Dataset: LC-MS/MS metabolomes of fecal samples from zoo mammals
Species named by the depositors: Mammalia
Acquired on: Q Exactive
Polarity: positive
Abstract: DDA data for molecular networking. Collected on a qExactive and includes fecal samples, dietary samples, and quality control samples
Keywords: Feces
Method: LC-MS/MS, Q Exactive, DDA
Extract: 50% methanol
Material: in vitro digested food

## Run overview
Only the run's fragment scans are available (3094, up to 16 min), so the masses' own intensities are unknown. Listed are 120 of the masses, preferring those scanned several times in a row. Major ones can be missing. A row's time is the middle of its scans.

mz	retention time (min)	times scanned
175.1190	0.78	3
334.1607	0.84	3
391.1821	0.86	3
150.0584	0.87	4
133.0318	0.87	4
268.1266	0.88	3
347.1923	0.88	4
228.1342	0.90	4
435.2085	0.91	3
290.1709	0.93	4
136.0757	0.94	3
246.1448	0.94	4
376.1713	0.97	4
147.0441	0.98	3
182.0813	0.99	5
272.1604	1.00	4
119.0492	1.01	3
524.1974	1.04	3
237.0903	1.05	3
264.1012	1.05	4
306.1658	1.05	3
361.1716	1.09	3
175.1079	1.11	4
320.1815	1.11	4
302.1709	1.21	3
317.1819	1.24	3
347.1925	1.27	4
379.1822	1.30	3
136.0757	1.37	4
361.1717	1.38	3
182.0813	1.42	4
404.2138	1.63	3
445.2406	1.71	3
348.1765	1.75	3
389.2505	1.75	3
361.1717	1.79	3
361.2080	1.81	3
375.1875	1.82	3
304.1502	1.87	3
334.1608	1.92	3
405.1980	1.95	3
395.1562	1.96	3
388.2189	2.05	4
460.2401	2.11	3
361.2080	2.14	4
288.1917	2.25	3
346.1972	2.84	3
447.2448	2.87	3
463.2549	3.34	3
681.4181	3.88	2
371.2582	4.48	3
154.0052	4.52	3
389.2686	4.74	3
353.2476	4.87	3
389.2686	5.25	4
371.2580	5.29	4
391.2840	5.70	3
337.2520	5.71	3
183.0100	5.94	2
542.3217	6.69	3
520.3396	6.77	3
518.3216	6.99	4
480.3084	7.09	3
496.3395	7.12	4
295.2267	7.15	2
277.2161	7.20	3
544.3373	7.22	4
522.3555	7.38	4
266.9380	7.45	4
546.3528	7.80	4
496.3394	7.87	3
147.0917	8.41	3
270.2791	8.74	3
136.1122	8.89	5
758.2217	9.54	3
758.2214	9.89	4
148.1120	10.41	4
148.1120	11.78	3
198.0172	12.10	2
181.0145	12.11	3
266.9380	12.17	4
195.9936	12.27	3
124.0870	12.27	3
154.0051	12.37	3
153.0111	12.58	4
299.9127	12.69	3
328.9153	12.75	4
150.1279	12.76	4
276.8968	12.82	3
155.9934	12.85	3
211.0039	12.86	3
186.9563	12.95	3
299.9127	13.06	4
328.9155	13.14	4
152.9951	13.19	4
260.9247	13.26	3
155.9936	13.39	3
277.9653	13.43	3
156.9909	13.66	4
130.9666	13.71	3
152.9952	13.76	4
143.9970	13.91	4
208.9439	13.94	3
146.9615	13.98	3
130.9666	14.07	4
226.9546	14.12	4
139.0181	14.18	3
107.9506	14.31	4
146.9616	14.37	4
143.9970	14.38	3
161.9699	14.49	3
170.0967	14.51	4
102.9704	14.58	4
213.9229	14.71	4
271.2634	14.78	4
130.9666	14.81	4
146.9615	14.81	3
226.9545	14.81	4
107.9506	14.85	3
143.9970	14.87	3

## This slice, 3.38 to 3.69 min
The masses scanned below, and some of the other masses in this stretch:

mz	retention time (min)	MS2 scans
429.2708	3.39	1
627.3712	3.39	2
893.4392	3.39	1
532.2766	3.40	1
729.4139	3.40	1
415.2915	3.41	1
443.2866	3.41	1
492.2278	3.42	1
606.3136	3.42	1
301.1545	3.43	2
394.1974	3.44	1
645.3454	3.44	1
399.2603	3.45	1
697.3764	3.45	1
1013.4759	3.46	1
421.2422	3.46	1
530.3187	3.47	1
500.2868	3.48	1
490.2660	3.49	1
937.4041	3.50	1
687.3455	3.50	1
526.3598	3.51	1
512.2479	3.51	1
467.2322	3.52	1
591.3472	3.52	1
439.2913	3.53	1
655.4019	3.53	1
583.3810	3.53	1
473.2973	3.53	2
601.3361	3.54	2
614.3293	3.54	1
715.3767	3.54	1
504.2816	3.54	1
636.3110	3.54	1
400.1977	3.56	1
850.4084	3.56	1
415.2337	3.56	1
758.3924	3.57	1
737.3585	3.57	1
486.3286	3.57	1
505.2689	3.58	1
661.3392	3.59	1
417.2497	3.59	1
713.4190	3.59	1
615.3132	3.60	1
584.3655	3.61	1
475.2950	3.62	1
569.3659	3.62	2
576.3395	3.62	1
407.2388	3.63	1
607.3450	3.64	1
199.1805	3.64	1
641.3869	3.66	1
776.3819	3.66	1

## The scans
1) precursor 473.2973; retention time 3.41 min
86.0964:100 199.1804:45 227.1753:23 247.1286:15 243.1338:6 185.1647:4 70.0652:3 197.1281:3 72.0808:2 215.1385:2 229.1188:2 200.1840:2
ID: Ion formula C22H41N4O7+; adduct and structure open.
Assigned peaks:
- 86.0964 = C5H12N+
- 185.1647 = C10H21N2O+
- 199.1804 = C11H23N2O+
- 227.1753 = C12H23N2O2+
- 243.1338 = C11H19N2O4+
- 247.1286 = C10H19N2O5+

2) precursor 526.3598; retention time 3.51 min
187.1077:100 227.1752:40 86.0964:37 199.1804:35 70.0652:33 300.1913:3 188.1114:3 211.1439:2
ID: Fragments with one fitting formula: 86.0964 C5H12N+, 70.0652 C4H8N+. Often a marker: 86.0964 (leucine or isoleucine immonium), 70.0652 (proline immonium); isomers are possible.

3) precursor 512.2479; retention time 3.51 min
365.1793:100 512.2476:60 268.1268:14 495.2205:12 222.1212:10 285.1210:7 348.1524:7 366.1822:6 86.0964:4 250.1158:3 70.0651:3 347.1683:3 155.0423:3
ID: Ion C24H35N5NaO6+, likely [M+Na]+ of C24H35N5O6; structure open. Another ion of the same compound would help confirm this.
Assigned peaks:
- 222.1212 = C9H17N3NaO2+
- 268.1268 = C10H19N3NaO4+
- 285.1210 = C14H18N2NaO3+
- 348.1524 = C15H23N3NaO5+
- 365.1793 = C15H26N4NaO5+
- 495.2205 = C24H32N4NaO6+ (NH3 lost)
- 512.2476 = C24H35N5NaO6+ precursor

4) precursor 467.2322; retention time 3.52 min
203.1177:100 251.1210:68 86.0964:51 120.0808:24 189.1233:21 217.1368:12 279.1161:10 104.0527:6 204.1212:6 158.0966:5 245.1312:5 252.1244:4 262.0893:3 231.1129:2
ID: Ion C22H35N4O5S+, likely [M+H]+ of C22H34N4O5S; structure open. Likely class: Polypeptides.
Assigned peaks:
- 86.0964 = C5H12N+
- 104.0527 = C4H10NS+
- 120.0808 = C8H10N+
- 158.0966 = C11H12N+
- 189.1233 = C8H17N2O3+
- 203.1177 = C12H15N2O+
- 217.1368 = C10H21N2OS+
- 245.1312 = C11H21N2O2S+
- 251.1210 = C13H19N2OS+
- 279.1161 = C14H19N2O2S+
Possible structures for C22H34N4O5S [M+H]+ (probability):
- CCC(C)C(NC(=O)CNC(=O)C(CCSC)NC(=O)C(N)Cc1ccccc1)C(=O)O (in silico), p=0.07
- CSCCC(NC(=O)C(N)Cc1ccccc1)C(=O)NCC(=O)NC(CC(C)C)C(=O)O (in silico), p=0.05
- not listed, p=0.88

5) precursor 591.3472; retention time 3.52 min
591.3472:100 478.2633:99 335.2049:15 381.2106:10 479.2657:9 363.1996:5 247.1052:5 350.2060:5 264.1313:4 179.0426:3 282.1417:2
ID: Best ion formula, uncertain: C27H48N6NaO7+.
Assigned peaks:
- 247.1052 = C11H16N2NaO3+
- 335.2049 = C15H28N4NaO3+
- 381.2106 = C16H30N4NaO5+
- 478.2633 = C21H37N5NaO6+
- 591.3472 = C27H48N6NaO7+ precursor

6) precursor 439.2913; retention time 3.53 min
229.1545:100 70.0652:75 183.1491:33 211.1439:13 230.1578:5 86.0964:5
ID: Ion C22H39N4O5+, likely [M+H]+ of C22H38N4O5; structure open. Likely class: Polypeptides.
Assigned peaks:
- 70.0652 = C4H8N+
- 86.0964 = C5H12N+
- 183.1491 = C10H19N2O+
- 211.1439 = C11H19N2O2+
- 229.1545 = C11H21N2O3+
Possible structures for C22H38N4O5 [M+H]+ (probability):
- CC(C)CC(N)C(=O)N1CCCC1C(=O)N1CCCC1C(=O)NC(CC(C)C)C(=O)O, p=0.04
- CCC(C)C(NC(=O)C1CCCN1C(=O)C1CCCN1C(=O)C(N)CC(C)C)C(=O)O (in silico), p=0.04
- CCC(C)C(N)C(=O)N1CCCC1C(=O)N1CCCC1C(=O)NC(C(=O)O)C(C)CC (in silico), p=0.03
- CCC(C)C(N)C(=O)N1CCCC1C(=O)N1CCCC1C(=O)NC(CC(C)C)C(=O)O (in silico), p=0.03
- not listed, p=0.86

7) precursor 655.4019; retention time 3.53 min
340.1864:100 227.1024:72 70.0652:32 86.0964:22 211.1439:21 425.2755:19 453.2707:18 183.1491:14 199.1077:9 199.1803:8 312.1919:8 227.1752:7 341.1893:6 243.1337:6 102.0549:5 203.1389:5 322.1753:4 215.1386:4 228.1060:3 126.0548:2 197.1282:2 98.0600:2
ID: Ion C31H55N6O9+, likely [M+H]+ of C31H54N6O9; structure open.
Assigned peaks:
- 70.0652 = C4H8N+
- 86.0964 = C5H12N+
- 102.0549 = C4H8NO2+
- 183.1491 = C10H19N2O+
- 199.1077 = C9H15N2O3+
- 199.1803 = C11H23N2O+
- 203.1389 = C9H19N2O3+
- 211.1439 = C11H19N2O2+
- 227.1024 = C10H15N2O4+
- 227.1752 = C12H23N2O2+
- 243.1337 = C11H19N2O4+
- 312.1919 = C15H26N3O4+
- 322.1753 = C16H24N3O4+
- 340.1864 = C16H26N3O5+
- 453.2707 = C22H37N4O6+
Possible structures for C31H54N6O9 [M+H]+ (probability):
- CCC(C)C(NC(=O)C1CCCN1C(=O)C(CCC(=O)O)NC(=O)C(N)CC(C)C)C(=O)NC(CC(C)C)C(=O)NC(C)C(=O)O (in silico), p=0.10
- CCC(C)C(N)C(=O)NC(CCC(=O)O)C(=O)NC(C)C(=O)N1CCCC1C(=O)NC(C(=O)NC(C(=O)O)C(C)CC)C(C)CC (in silico), p=0.04
- not listed, p=0.86

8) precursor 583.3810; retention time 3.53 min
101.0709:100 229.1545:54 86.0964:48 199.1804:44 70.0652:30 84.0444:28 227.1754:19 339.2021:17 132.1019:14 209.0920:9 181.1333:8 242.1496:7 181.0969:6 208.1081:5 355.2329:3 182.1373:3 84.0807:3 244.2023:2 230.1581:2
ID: Ion C28H51N6O7+, likely [M+H]+ of C28H50N6O7; structure open. Likely class: Polypeptides.
Assigned peaks:
- 70.0652 = C4H8N+
- 84.0444 = C4H6NO+
- 86.0964 = C5H12N+
- 101.0709 = C4H9N2O+
- 132.1019 = C6H14NO2+
- 181.0969 = C9H13N2O2+
- 181.1333 = C10H17N2O+
- 199.1804 = C11H23N2O+
- 208.1081 = C10H14N3O2+
- 209.0920 = C10H13N2O3+
- 227.1754 = C12H23N2O2+
- 229.1545 = C11H21N2O3+
- 242.1496 = C11H20N3O3+
- 339.2021 = C16H27N4O4+

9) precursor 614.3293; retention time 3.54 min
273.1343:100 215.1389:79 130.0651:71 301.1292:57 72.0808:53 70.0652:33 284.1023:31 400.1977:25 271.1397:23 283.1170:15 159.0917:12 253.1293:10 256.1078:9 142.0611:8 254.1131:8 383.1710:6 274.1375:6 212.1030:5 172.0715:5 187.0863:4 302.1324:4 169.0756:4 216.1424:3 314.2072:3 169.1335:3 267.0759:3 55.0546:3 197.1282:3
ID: Ion C30H44N7O7+, likely [M+H]+ of C30H43N7O7; structure open. Likely class: Polypeptides.
Assigned peaks:
- 70.0652 = C4H8N+
- 72.0808 = C4H10N+
- 130.0651 = C9H8N+
- 142.0611 = C5H8N3O2+
- 159.0917 = C10H11N2+
- 172.0715 = C6H10N3O3+
- 187.0863 = C11H11N2O+
- 212.1030 = C9H14N3O3+
- 215.1389 = C10H19N2O3+
- 253.1293 = C11H17N4O3+
- 254.1131 = C11H16N3O4+
- 256.1078 = C14H14N3O2+
- 271.1397 = C11H19N4O4+
- 273.1343 = C14H17N4O2+
- 283.1170 = C14H19O6+
- 284.1023 = C15H14N3O3+
- 301.1292 = C15H17N4O3+
- 383.1710 = C20H23N4O4+
- 400.1977 = C20H26N5O4+
Possible structures for C30H43N7O7 [M+H]+ (probability):
- CC(C)C(NC(=O)C1CCCN1C(=O)C(NC(=O)C(Cc1c[nH]c2ccccc12)NC(=O)C(N)CC(N)=O)C(C)C)C(=O)O (in silico), p=0.20
- not listed, p=0.80

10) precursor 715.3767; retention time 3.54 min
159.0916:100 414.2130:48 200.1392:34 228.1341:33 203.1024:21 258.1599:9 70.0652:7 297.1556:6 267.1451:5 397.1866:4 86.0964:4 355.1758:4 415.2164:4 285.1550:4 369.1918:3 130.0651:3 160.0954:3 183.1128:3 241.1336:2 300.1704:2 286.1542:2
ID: Ion C34H51N8O9+, likely [M+H]+ of C34H50N8O9; structure open. Likely class: Polypeptides.
Assigned peaks:
- 70.0652 = C4H8N+
- 86.0964 = C5H12N+
- 159.0916 = C10H11N2+
- 200.1392 = C9H18N3O2+
- 203.1024 = C8H15N2O4+
- 228.1341 = C10H18N3O3+
- 258.1599 = C15H20N3O+
- 267.1451 = C12H19N4O3+
- 297.1556 = C13H21N4O4+

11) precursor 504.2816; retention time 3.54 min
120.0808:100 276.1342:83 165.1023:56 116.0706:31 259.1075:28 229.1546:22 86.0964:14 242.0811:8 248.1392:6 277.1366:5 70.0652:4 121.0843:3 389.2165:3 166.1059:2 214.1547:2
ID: Ion C25H38N5O6+, likely [M+H]+ of C25H37N5O6; structure open. Likely class: Carboxylic acids and derivatives.
Assigned peaks:
- 86.0964 = C5H12N+
- 116.0706 = C5H10NO2+
- 120.0808 = C8H10N+
- 165.1023 = C9H13N2O+
- 229.1546 = C11H21N2O3+
- 242.0811 = C14H12NO3+
- 248.1392 = C13H18N3O2+
- 259.1075 = C14H15N2O3+
- 276.1342 = C14H18N3O3+

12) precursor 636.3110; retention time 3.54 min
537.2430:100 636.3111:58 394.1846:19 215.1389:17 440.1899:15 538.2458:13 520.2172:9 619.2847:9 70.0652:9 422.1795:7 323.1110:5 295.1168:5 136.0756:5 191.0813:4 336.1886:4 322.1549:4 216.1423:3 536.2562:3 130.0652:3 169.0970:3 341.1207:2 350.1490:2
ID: Appears at about the same time as scan 9, and together they fit one molecule, C30H43N7O7, as [M+H]+ there and [M+Na]+ here. That would make the ion C30H43N7NaO7+.
Assigned peaks:
- 70.0652 = C4H8N+
- 136.0756 = C8H10NO+
- 191.0813 = C10H11N2O2+
- 215.1389 = C10H19N2O3+
- 422.1795 = C20H25N5NaO4+
- 520.2172 = C25H31N5NaO6+
- 537.2430 = C25H34N6NaO6+ (C5H9NO lost)
- 619.2847 = C30H40N6NaO7+ (NH3 lost)
- 636.3111 = C30H43N7NaO7+ precursor
Possible structures for C30H43N7O7 [M+Na]+ (probability):
- CC(C)C(NC(=O)C1CCCN1C(=O)C(NC(=O)C(Cc1c[nH]c2ccccc12)NC(=O)C(N)CC(N)=O)C(C)C)C(=O)O (in silico), p=0.17
- not listed, p=0.83

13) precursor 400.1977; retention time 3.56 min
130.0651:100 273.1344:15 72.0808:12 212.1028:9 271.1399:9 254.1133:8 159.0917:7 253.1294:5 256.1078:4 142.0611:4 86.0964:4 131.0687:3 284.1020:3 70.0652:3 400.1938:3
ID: Ranked ion formulas (unconfirmed): C20H26N5O4+, score 0.66. The first would be C20H25N5O4 as [M+H]+. Under C20H26N5O4+: fragments: 273.1344 C14H17N4O2+, 271.1399 C11H19N4O4+, 256.1078 C14H14N3O2+, 254.1133 C11H16N3O4+, 253.1294 C11H17N4O3+, 212.1028 C9H14N3O3+, 159.0917 C10H11N2+, 130.0651 C9H8N+, 72.0808 C4H10N+.

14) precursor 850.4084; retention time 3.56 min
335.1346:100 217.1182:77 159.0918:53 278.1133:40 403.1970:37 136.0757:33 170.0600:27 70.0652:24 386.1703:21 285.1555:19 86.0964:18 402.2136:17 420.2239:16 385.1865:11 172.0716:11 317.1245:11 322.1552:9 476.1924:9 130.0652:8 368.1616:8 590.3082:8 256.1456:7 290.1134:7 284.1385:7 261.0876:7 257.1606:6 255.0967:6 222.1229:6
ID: Fragments with one fitting formula: 172.0716 C6H10N3O3+, 159.0918 C10H11N2+, 136.0757 C8H10NO+, 130.0652 C9H8N+, 86.0964 C5H12N+, 70.0652 C4H8N+. Often a marker: 159.0918 (tryptophan immonium), 136.0757 (tyrosine immonium), 86.0964 (leucine or isoleucine immonium); isomers are possible.

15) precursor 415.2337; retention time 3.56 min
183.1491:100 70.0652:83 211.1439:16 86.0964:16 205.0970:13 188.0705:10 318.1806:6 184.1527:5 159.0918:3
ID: Ion C22H31N4O4+, likely [M+H]+ of C22H30N4O4; structure open.
Assigned peaks:
- 70.0652 = C4H8N+
- 86.0964 = C5H12N+
- 183.1491 = C10H19N2O+
- 188.0705 = C11H10NO2+
- 205.0970 = C11H13N2O2+
- 211.1439 = C11H19N2O2+
- 318.1806 = C17H24N3O3+ (C5H7NO lost)
Possible structures for C22H30N4O4 [M+H]+ (probability):
- CC(C)CC(NC(=O)C1CCCN1)C(=O)NC(Cc1c[nH]c2ccccc12)C(=O)O, p=0.23
- CCC(C)C(NC(=O)C1CCCN1)C(=O)NC(Cc1c[nH]c2ccccc12)C(=O)O, p=0.10
- not listed, p=0.67

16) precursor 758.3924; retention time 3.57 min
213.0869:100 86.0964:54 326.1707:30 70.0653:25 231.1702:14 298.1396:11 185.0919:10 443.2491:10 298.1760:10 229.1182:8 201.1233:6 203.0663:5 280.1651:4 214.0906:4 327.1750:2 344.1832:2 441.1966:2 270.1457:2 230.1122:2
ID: Ion C33H56N7O13+, likely [M+H]+ of C33H55N7O13; structure open.
Assigned peaks:
- 70.0653 = C4H8N+
- 86.0964 = C5H12N+
- 185.0919 = C8H13N2O3+
- 201.1233 = C9H17N2O3+
- 203.0663 = C7H11N2O5+
- 213.0869 = C9H13N2O4+
- 229.1182 = C10H17N2O4+
- 231.1702 = C11H23N2O3+
- 280.1651 = C14H22N3O3+
- 298.1396 = C13H20N3O5+
- 298.1760 = C14H24N3O4+
- 326.1707 = C15H24N3O5+

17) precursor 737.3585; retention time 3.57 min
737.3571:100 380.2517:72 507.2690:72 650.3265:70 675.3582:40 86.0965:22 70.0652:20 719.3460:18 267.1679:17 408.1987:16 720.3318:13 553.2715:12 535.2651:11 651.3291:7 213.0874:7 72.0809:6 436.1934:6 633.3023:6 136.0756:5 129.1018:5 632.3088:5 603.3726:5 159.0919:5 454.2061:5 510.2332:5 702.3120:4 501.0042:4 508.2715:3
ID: Elutes with scan 10, and together they fit one molecule, C34H50N8O9, as [M+H]+ there and [M+Na]+ here. The ion is then C34H50N8NaO9+.
Assigned peaks:
- 70.0652 = C4H8N+
- 72.0809 = C4H10N+
- 86.0965 = C5H12N+
- 129.1018 = C6H13N2O+
- 136.0756 = C8H10NO+
- 159.0919 = C10H11N2+
- 380.2517 = C18H35N3NaO4+
- 603.3726 = C31H48N8NaO3+
- 650.3265 = C31H45N7NaO7+ (C3H5NO2 lost)
- 675.3582 = C33H48N8NaO6+ (CH2O3 lost)
- 720.3318 = C34H47N7NaO9+ (NH3 lost)
- 737.3571 = C34H50N8NaO9+ precursor

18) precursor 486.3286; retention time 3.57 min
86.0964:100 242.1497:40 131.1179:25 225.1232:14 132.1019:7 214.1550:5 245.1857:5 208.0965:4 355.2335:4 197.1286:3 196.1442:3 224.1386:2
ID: Ion C23H44N5O6+, likely [M+H]+ of C23H43N5O6; structure open.
Assigned peaks:
- 86.0964 = C5H12N+
- 131.1179 = C6H15N2O+
- 132.1019 = C6H14NO2+
- 208.0965 = C11H14NO3+
- 214.1550 = C10H20N3O2+
- 225.1232 = C11H17N2O3+
- 242.1497 = C11H20N3O3+
- 245.1857 = C12H25N2O3+

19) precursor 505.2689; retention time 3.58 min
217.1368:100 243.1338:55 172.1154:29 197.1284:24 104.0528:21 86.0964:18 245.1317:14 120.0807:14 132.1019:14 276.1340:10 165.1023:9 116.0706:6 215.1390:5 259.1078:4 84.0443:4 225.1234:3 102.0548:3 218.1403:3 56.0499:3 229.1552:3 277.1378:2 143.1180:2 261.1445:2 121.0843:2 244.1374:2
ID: Ion formula C22H41N4O7S+; adduct and structure open.
Assigned peaks:
- 86.0964 = C5H12N+
- 104.0528 = C4H10NS+
- 116.0706 = C5H10NO2+
- 120.0807 = C8H10N+
- 132.1019 = C6H14NO2+
- 165.1023 = C9H13N2O+
- 172.1154 = C9H18NS+
- 197.1284 = C10H17N2O2+
- 215.1390 = C10H19N2O3+
- 217.1368 = C10H21N2OS+
- 243.1338 = C11H19N2O4+
- 276.1340 = C14H18N3O3+

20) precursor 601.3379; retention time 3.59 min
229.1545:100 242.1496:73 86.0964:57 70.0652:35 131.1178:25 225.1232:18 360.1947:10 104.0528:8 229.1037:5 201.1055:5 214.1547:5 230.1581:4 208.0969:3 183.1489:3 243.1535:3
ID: Best ion formula, uncertain: C27H49N6O7S+.
Assigned peaks:
- 70.0652 = C4H8N+
- 86.0964 = C5H12N+
- 104.0528 = C4H10NS+
- 131.1178 = C6H15N2O+
- 201.1055 = C9H17N2OS+
- 214.1547 = C10H20N3O2+
- 225.1232 = C11H17N2O3+
- 229.1545 = C11H21N2O3+
- 242.1496 = C11H20N3O3+
Possible structures for C27H48N6O7S [M+H]+ (probability):
- CCC(C)C(N)C(=O)NCC(=O)NC(CCSC)C(=O)NC(C)C(=O)N1CCCC1C(=O)NC(C(=O)O)C(C)CC, p=0.11
- not listed, p=0.89

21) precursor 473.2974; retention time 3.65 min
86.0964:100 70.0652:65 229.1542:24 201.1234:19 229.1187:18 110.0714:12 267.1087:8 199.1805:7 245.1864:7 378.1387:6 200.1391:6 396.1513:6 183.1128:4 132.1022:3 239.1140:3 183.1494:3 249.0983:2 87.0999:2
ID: Ion C22H41N4O7+, likely [M+H]+ of C22H40N4O7; structure open.
Assigned peaks:
- 70.0652 = C4H8N+
- 86.0964 = C5H12N+
- 110.0714 = C5H8N3+
- 183.1128 = C9H15N2O2+
- 199.1805 = C11H23N2O+
- 200.1391 = C9H18N3O2+
- 201.1234 = C9H17N2O3+
- 229.1187 = C10H17N2O4+
- 229.1542 = C11H21N2O3+
- 245.1864 = C12H25N2O3+

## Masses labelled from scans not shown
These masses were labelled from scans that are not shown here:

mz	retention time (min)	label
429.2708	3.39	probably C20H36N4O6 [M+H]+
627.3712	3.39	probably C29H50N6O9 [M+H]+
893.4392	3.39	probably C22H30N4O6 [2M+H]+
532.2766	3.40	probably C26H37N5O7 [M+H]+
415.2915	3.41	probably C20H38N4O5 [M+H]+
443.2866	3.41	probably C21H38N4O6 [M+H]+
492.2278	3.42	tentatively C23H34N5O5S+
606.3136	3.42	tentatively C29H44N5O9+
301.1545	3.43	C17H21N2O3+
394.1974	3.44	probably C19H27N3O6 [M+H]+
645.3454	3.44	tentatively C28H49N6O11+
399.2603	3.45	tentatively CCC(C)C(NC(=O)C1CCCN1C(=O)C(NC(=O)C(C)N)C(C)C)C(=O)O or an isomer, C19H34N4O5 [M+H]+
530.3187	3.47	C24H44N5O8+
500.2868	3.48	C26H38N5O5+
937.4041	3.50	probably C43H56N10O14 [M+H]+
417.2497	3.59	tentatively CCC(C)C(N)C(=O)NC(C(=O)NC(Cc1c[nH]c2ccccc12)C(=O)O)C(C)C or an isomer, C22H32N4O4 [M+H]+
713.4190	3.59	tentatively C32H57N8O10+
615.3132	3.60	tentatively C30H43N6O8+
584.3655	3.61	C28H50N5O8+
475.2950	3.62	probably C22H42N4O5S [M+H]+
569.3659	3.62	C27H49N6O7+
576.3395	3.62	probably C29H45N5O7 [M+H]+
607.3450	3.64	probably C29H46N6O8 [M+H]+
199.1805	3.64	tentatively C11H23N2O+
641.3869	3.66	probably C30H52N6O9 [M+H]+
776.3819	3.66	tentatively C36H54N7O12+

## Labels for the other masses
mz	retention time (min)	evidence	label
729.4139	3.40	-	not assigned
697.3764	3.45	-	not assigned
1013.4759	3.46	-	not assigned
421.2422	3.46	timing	probably [M+Na]+ of the molecule that gives 399.2603 (C19H34N4O5)
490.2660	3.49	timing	probably [M+H]+ of the molecule that gives 512.2479 (C24H35N5O6)
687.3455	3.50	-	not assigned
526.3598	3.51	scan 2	not assigned
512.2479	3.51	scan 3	probably C24H35N5O6 [M+Na]+
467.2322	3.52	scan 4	probably C22H34N4O5S [M+H]+
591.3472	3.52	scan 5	tentatively C27H48N6NaO7+
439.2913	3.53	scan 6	probably C22H38N4O5 [M+H]+
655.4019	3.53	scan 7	probably C31H54N6O9 [M+H]+
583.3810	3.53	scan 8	probably C28H50N6O7 [M+H]+
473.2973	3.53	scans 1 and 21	probably C22H40N4O7 [M+H]+
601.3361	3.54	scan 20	tentatively C27H49N6O7S+
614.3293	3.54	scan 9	probably C30H43N7O7 [M+H]+
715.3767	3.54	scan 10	probably C34H50N8O9 [M+H]+
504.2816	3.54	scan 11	probably C25H37N5O6 [M+H]+
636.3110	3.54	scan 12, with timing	probably [M+Na]+ of the molecule that gives 614.3293 (C30H43N7O7)
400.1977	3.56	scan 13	not assigned
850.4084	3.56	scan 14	not assigned
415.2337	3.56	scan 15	probably C22H30N4O4 [M+H]+
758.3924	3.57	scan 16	probably C33H55N7O13 [M+H]+
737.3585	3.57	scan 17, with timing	probably [M+Na]+ of the molecule that gives 715.3767 (C34H50N8O9)
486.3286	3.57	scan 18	probably C23H43N5O6 [M+H]+
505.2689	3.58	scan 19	C22H41N4O7S+
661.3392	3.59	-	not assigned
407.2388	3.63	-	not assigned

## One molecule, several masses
- At 3.45 min, 2 masses probably come from one molecule, tentatively CCC(C)C(NC(=O)C1CCCN1C(=O)C(NC(=O)C(C)N)C(C)C)C(=O)O or an isomer (C19H34N4O5): 399.2603 [M+H]+ and 421.2422 [M+Na]+.
- At 3.51 min, 2 masses probably come from one molecule, C24H35N5O6: 512.2479 [M+Na]+ and 490.2660 [M+H]+.
- At 3.54 min, 2 masses probably come from one molecule, C30H43N7O7: 614.3293 [M+H]+ and 636.3110 [M+Na]+.
- At 3.54 min, 2 masses probably come from one molecule, C34H50N8O9: 715.3767 [M+H]+ and 737.3585 [M+Na]+.